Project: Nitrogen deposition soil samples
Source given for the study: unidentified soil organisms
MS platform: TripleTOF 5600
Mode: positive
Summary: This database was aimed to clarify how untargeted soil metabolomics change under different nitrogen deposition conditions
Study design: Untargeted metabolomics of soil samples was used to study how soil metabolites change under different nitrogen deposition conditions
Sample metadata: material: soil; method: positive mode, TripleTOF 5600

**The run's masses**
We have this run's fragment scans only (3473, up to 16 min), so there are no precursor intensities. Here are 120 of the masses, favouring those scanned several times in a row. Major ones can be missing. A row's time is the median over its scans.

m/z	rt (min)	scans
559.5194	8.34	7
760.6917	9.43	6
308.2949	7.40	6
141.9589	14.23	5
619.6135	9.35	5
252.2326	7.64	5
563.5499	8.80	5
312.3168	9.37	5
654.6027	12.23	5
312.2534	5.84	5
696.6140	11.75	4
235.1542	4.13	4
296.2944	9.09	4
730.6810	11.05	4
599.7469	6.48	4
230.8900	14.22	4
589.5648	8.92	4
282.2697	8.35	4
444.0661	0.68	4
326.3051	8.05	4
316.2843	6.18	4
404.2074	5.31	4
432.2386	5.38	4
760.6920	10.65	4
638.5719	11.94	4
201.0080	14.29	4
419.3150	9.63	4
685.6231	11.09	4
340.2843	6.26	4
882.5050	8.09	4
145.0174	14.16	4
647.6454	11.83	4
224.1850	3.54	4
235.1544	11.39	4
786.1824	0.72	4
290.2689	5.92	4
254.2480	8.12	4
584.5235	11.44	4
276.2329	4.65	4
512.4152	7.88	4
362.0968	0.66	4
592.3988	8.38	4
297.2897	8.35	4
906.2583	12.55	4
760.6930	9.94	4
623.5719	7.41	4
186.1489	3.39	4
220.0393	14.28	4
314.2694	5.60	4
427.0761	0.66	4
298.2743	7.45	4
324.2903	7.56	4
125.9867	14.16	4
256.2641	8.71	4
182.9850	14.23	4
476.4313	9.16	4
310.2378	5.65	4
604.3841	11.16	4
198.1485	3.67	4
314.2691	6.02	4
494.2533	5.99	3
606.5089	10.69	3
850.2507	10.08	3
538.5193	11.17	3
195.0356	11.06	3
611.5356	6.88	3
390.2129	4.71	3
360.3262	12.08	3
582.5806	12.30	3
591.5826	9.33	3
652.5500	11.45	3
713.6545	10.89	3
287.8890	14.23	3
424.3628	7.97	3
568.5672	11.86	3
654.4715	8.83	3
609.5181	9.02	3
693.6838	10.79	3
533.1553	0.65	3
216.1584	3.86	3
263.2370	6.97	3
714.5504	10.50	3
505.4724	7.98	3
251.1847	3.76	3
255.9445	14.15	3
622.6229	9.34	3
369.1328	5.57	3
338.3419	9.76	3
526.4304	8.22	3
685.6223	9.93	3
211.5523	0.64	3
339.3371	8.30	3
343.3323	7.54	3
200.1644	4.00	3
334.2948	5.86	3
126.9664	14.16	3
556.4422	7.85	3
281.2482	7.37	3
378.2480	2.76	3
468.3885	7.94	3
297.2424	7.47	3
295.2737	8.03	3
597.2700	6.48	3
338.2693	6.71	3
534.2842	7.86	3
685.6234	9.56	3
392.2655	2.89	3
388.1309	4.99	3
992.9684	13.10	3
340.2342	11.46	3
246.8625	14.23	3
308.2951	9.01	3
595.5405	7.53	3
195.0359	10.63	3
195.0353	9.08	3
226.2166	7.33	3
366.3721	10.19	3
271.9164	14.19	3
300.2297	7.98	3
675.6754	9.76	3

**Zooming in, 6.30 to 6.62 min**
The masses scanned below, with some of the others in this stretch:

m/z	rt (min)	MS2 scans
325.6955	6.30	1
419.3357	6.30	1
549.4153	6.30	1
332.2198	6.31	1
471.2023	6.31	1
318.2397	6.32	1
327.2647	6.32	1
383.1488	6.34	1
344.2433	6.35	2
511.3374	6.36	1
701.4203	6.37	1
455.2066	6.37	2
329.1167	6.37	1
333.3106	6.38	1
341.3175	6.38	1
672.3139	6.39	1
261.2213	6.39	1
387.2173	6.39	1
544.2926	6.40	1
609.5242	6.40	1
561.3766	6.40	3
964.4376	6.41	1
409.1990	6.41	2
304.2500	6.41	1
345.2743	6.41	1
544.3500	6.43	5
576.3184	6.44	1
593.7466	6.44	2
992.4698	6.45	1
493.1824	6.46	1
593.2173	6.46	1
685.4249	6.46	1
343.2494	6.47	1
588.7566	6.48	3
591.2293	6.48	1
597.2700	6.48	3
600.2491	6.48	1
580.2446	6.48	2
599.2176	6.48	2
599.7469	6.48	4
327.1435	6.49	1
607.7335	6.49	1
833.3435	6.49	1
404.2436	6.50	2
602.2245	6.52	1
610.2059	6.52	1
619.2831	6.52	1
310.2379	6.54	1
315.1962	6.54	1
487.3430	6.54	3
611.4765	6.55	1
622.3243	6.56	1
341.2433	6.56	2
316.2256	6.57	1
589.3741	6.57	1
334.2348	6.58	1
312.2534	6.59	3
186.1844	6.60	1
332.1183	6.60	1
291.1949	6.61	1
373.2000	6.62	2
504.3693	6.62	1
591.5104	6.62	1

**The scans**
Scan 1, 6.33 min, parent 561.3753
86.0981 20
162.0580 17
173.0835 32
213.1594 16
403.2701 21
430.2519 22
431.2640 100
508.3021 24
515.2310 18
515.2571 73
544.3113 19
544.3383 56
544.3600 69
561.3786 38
Tentative composition C29H49N6O5+. This scan alone may not settle the call.

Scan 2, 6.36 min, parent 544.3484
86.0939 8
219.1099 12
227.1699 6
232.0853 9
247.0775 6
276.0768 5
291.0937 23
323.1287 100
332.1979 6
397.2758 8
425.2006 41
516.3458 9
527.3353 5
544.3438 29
Tentative composition C29H46N5O5+. This ion alone may not settle the call. Some main peaks are unassigned, so the spectrum may be mixed.

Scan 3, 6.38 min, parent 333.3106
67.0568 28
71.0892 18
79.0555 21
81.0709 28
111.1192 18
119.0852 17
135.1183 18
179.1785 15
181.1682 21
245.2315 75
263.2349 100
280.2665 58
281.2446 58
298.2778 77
Tentative composition C18H41N2O3+. This ion alone may not settle the call.

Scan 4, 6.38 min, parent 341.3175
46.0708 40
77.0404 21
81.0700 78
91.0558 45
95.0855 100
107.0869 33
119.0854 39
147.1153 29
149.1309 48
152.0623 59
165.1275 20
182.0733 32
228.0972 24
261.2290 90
Low-mass fragments fit 119.0854 C9H11+, 95.0855 C7H11+, 81.0700 C6H9+. No confident formula. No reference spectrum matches.

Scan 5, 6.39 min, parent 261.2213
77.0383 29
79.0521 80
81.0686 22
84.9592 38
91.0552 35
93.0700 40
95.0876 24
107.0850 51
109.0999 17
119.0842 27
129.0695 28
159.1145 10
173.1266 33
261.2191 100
Low-mass fragments fit 107.0850 C8H11+, 93.0700 C7H9+, 91.0552 C7H7+, 77.0383 C6H5+. Commonly read as 91.0552 (benzyl or tropylium), though other structures fit. No confident formula. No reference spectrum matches.

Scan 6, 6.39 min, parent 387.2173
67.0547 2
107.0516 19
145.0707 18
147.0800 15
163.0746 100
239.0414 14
Tentative composition C23H31O5+. This ion alone may not settle the call.
Peaks: 147.0800 = C10H11O+; 163.0746 = C10H11O2+

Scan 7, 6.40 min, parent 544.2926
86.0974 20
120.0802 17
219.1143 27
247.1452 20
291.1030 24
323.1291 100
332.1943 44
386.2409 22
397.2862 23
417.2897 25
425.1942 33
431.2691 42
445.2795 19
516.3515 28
The ion is C30H42NO8+. This scan alone may not settle the call.
Peaks: 291.1030 = C19H15O3+; 323.1291 = C20H19O4+; 417.2897 = C25H39NO4+•; 425.1942 = C25H29O6+; 431.2691 = C25H37NO5+•; 445.2795 = C26H39NO5+•

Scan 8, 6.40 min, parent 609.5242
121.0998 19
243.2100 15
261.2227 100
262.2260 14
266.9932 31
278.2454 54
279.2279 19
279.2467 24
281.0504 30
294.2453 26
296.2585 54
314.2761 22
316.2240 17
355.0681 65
No confident formula. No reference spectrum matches.

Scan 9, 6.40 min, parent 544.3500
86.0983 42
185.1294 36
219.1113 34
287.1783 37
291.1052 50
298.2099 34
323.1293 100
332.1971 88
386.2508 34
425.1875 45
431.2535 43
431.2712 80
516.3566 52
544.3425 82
Neutral losses: CO to 516.3566. No confident formula. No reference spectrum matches.

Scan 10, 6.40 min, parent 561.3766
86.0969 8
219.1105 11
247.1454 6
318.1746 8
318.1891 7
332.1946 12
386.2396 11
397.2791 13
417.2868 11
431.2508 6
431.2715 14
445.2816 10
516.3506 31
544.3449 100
Tentative composition C29H49N6O5+.

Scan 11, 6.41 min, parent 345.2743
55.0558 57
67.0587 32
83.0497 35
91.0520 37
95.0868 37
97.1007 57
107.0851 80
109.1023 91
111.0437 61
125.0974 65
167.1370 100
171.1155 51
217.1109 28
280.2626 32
Low-mass fragments fit 109.1023 C8H13+, 107.0851 C8H11+, 97.1007 C7H13+, 83.0497 C5H7O+. No confident formula. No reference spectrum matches.

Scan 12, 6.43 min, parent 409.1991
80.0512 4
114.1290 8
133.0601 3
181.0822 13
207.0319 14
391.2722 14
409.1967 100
The ion is C23H30NaO5+. This ion alone may not settle the call.

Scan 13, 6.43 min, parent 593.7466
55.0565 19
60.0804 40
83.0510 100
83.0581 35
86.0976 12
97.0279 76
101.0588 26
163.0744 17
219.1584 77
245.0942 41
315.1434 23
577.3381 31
Low-mass fragments fit 86.0976 C5H12N+, 60.0804 C3H10N+. No confident formula. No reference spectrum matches.

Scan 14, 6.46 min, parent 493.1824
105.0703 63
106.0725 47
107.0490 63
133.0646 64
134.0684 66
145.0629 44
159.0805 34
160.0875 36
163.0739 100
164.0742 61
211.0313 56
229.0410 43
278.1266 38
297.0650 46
Low-mass fragments fit 105.0703 C8H9+. No confident formula. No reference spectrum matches.

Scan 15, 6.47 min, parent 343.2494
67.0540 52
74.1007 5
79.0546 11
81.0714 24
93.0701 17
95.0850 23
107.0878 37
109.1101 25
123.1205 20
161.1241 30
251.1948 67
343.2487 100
Low-mass fragments fit 95.0850 C7H11+, 93.0701 C7H9+, 79.0546 C6H7+, 67.0540 C5H7+. No confident formula. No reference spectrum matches.

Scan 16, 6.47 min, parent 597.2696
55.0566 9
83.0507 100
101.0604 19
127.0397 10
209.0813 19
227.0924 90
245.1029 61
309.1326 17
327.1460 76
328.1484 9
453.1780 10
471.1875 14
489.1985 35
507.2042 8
Low-mass fragments fit 127.0397 C6H7O3+, 101.0604 C5H9O2+. No confident formula. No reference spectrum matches.

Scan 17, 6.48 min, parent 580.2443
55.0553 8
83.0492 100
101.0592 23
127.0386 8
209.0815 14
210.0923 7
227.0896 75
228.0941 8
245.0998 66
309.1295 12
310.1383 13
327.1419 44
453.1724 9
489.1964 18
Low-mass fragments fit 55.0553 C4H7+. No confident formula. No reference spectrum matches.

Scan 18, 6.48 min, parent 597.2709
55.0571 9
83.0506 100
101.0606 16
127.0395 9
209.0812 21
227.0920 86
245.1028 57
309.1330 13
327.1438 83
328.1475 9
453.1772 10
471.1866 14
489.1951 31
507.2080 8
Low-mass fragments fit 127.0395 C6H7O3+, 101.0606 C5H9O2+. No confident formula. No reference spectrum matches.

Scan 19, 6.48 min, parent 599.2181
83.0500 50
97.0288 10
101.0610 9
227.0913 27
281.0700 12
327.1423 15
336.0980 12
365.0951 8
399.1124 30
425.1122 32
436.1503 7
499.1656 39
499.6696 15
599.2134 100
Low-mass fragments fit 83.0500 C5H7O+. No confident formula. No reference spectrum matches.

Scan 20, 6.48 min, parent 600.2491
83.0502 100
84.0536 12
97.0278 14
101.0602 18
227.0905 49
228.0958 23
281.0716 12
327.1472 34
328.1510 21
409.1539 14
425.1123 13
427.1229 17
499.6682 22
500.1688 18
Low-mass fragments fit 101.0602 C5H9O2+, 83.0502 C5H7O+. No confident formula. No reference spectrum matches.

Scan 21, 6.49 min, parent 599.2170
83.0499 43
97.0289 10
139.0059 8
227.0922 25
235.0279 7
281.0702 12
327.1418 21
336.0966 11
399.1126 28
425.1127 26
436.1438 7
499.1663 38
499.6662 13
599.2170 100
Low-mass fragments fit 97.0289 C5H5O2+, 83.0499 C5H7O+. No confident formula. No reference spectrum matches.

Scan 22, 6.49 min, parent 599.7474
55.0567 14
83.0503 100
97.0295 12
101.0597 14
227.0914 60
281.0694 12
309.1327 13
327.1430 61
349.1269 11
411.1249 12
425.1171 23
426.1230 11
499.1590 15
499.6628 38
Low-mass fragments fit 97.0295 C5H5O2+, 83.0503 C5H7O+. No confident formula. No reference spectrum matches.

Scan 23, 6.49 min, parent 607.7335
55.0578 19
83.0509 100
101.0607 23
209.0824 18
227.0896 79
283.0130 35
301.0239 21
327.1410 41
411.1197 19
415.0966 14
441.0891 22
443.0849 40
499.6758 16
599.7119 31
Low-mass fragments fit 101.0607 C5H9O2+. No confident formula. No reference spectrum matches.

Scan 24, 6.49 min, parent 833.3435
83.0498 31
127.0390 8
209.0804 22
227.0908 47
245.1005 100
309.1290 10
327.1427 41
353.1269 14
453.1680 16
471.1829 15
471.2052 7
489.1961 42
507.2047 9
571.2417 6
Tentative composition C38H57O20+.
Peaks: 83.0498 = C5H7O+; 127.0390 = C6H7O3+; 209.0804 = C11H13O4+; 227.0908 = C11H15O5+; 245.1005 = C11H17O6+; 309.1290 = C23H17O+; 327.1427 = C16H23O7+; 453.1680 = C29H25O5+; 471.2052 = C19H35O13+; 489.1961 = C22H33O12+; 507.2047 = C22H35O13+

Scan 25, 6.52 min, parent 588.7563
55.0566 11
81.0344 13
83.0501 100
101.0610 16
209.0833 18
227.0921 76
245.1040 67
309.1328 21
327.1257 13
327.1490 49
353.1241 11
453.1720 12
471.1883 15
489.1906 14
Low-mass fragments fit 83.0501 C5H7O+, 81.0344 C5H5O+. No confident formula. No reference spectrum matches.

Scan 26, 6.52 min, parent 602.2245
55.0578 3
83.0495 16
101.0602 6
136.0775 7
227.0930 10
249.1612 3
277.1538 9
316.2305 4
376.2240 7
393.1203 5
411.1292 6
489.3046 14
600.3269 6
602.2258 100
Low-mass fragments fit 101.0602 C5H9O2+, 83.0495 C5H7O+. No confident formula. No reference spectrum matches.

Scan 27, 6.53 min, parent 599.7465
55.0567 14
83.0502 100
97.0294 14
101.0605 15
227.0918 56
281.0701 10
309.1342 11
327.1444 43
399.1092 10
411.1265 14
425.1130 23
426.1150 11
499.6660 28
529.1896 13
Low-mass fragments fit 101.0605 C5H9O2+, 97.0294 C5H5O2+, 83.0502 C5H7O+. No confident formula. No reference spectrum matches.

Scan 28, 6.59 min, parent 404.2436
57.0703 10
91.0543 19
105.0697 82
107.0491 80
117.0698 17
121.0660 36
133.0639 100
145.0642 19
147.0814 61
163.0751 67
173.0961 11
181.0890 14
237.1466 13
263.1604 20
Ion C23H34NO5+, likely [M+H]+ of C23H33NO5; structure open.
Peaks: 57.0703 = C4H9+; 91.0543 = C7H7+; 105.0697 = C8H9+; 107.0491 = C7H7O+; 117.0698 = C9H9+; 133.0639 = C9H9O+; 145.0642 = C10H9O+; 147.0814 = C10H11O+; 163.0751 = C10H11O2+; 173.0961 = C12H13O+; 181.0890 = C13H11N+•

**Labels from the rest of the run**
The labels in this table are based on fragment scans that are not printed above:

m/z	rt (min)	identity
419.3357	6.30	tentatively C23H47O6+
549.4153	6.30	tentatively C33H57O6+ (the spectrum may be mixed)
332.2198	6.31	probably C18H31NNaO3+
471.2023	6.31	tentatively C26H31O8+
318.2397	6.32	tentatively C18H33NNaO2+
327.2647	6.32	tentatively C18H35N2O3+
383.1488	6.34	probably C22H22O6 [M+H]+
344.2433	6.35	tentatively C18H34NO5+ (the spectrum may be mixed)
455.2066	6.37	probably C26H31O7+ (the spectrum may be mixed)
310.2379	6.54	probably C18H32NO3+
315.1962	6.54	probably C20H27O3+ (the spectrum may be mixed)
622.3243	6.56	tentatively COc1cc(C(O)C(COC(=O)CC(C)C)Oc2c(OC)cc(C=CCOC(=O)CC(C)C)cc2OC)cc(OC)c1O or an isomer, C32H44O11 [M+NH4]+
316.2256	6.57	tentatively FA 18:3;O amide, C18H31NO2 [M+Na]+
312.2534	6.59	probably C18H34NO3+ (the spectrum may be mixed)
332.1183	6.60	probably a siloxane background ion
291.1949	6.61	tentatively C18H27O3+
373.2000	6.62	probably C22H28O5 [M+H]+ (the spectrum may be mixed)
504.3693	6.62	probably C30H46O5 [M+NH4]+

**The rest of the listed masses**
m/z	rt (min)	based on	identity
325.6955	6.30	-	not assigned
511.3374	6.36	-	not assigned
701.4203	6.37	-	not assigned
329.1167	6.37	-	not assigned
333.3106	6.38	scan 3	tentatively C18H41N2O3+
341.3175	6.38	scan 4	not assigned
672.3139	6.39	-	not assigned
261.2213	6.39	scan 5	not assigned
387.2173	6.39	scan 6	tentatively C23H31O5+
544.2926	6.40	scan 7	probably C30H42NO8+
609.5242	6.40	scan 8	not assigned
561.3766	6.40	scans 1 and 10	tentatively C29H49N6O5+
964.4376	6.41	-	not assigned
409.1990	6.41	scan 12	probably C23H30NaO5+
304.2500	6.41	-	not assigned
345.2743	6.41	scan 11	not assigned
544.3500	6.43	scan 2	tentatively C29H46N5O5+ (the spectrum may be mixed)
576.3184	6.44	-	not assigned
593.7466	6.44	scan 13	not assigned
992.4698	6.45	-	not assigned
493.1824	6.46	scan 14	not assigned
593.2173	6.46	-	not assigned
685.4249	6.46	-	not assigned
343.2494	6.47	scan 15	not assigned
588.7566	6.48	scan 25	not assigned
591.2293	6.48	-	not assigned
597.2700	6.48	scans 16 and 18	not assigned
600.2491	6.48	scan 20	not assigned
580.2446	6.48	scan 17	not assigned
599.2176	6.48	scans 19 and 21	not assigned
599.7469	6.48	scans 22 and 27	not assigned
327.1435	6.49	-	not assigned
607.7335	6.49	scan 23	not assigned
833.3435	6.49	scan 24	tentatively C38H57O20+
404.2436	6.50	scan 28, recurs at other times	probably C23H33NO5 [M+H]+ (perhaps background, or a peak's tail)
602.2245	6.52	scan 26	not assigned
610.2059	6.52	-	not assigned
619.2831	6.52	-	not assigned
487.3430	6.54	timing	probably [M+H]+ of the molecule that gives 504.3693 (C30H46O5)
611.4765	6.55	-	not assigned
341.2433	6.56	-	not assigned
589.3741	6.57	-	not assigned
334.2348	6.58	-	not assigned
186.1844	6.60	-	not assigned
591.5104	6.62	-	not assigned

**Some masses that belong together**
- At 6.62 min, 2 masses probably come from one molecule, C30H46O5: 504.3693 [M+NH4]+ and 487.3430 [M+H]+.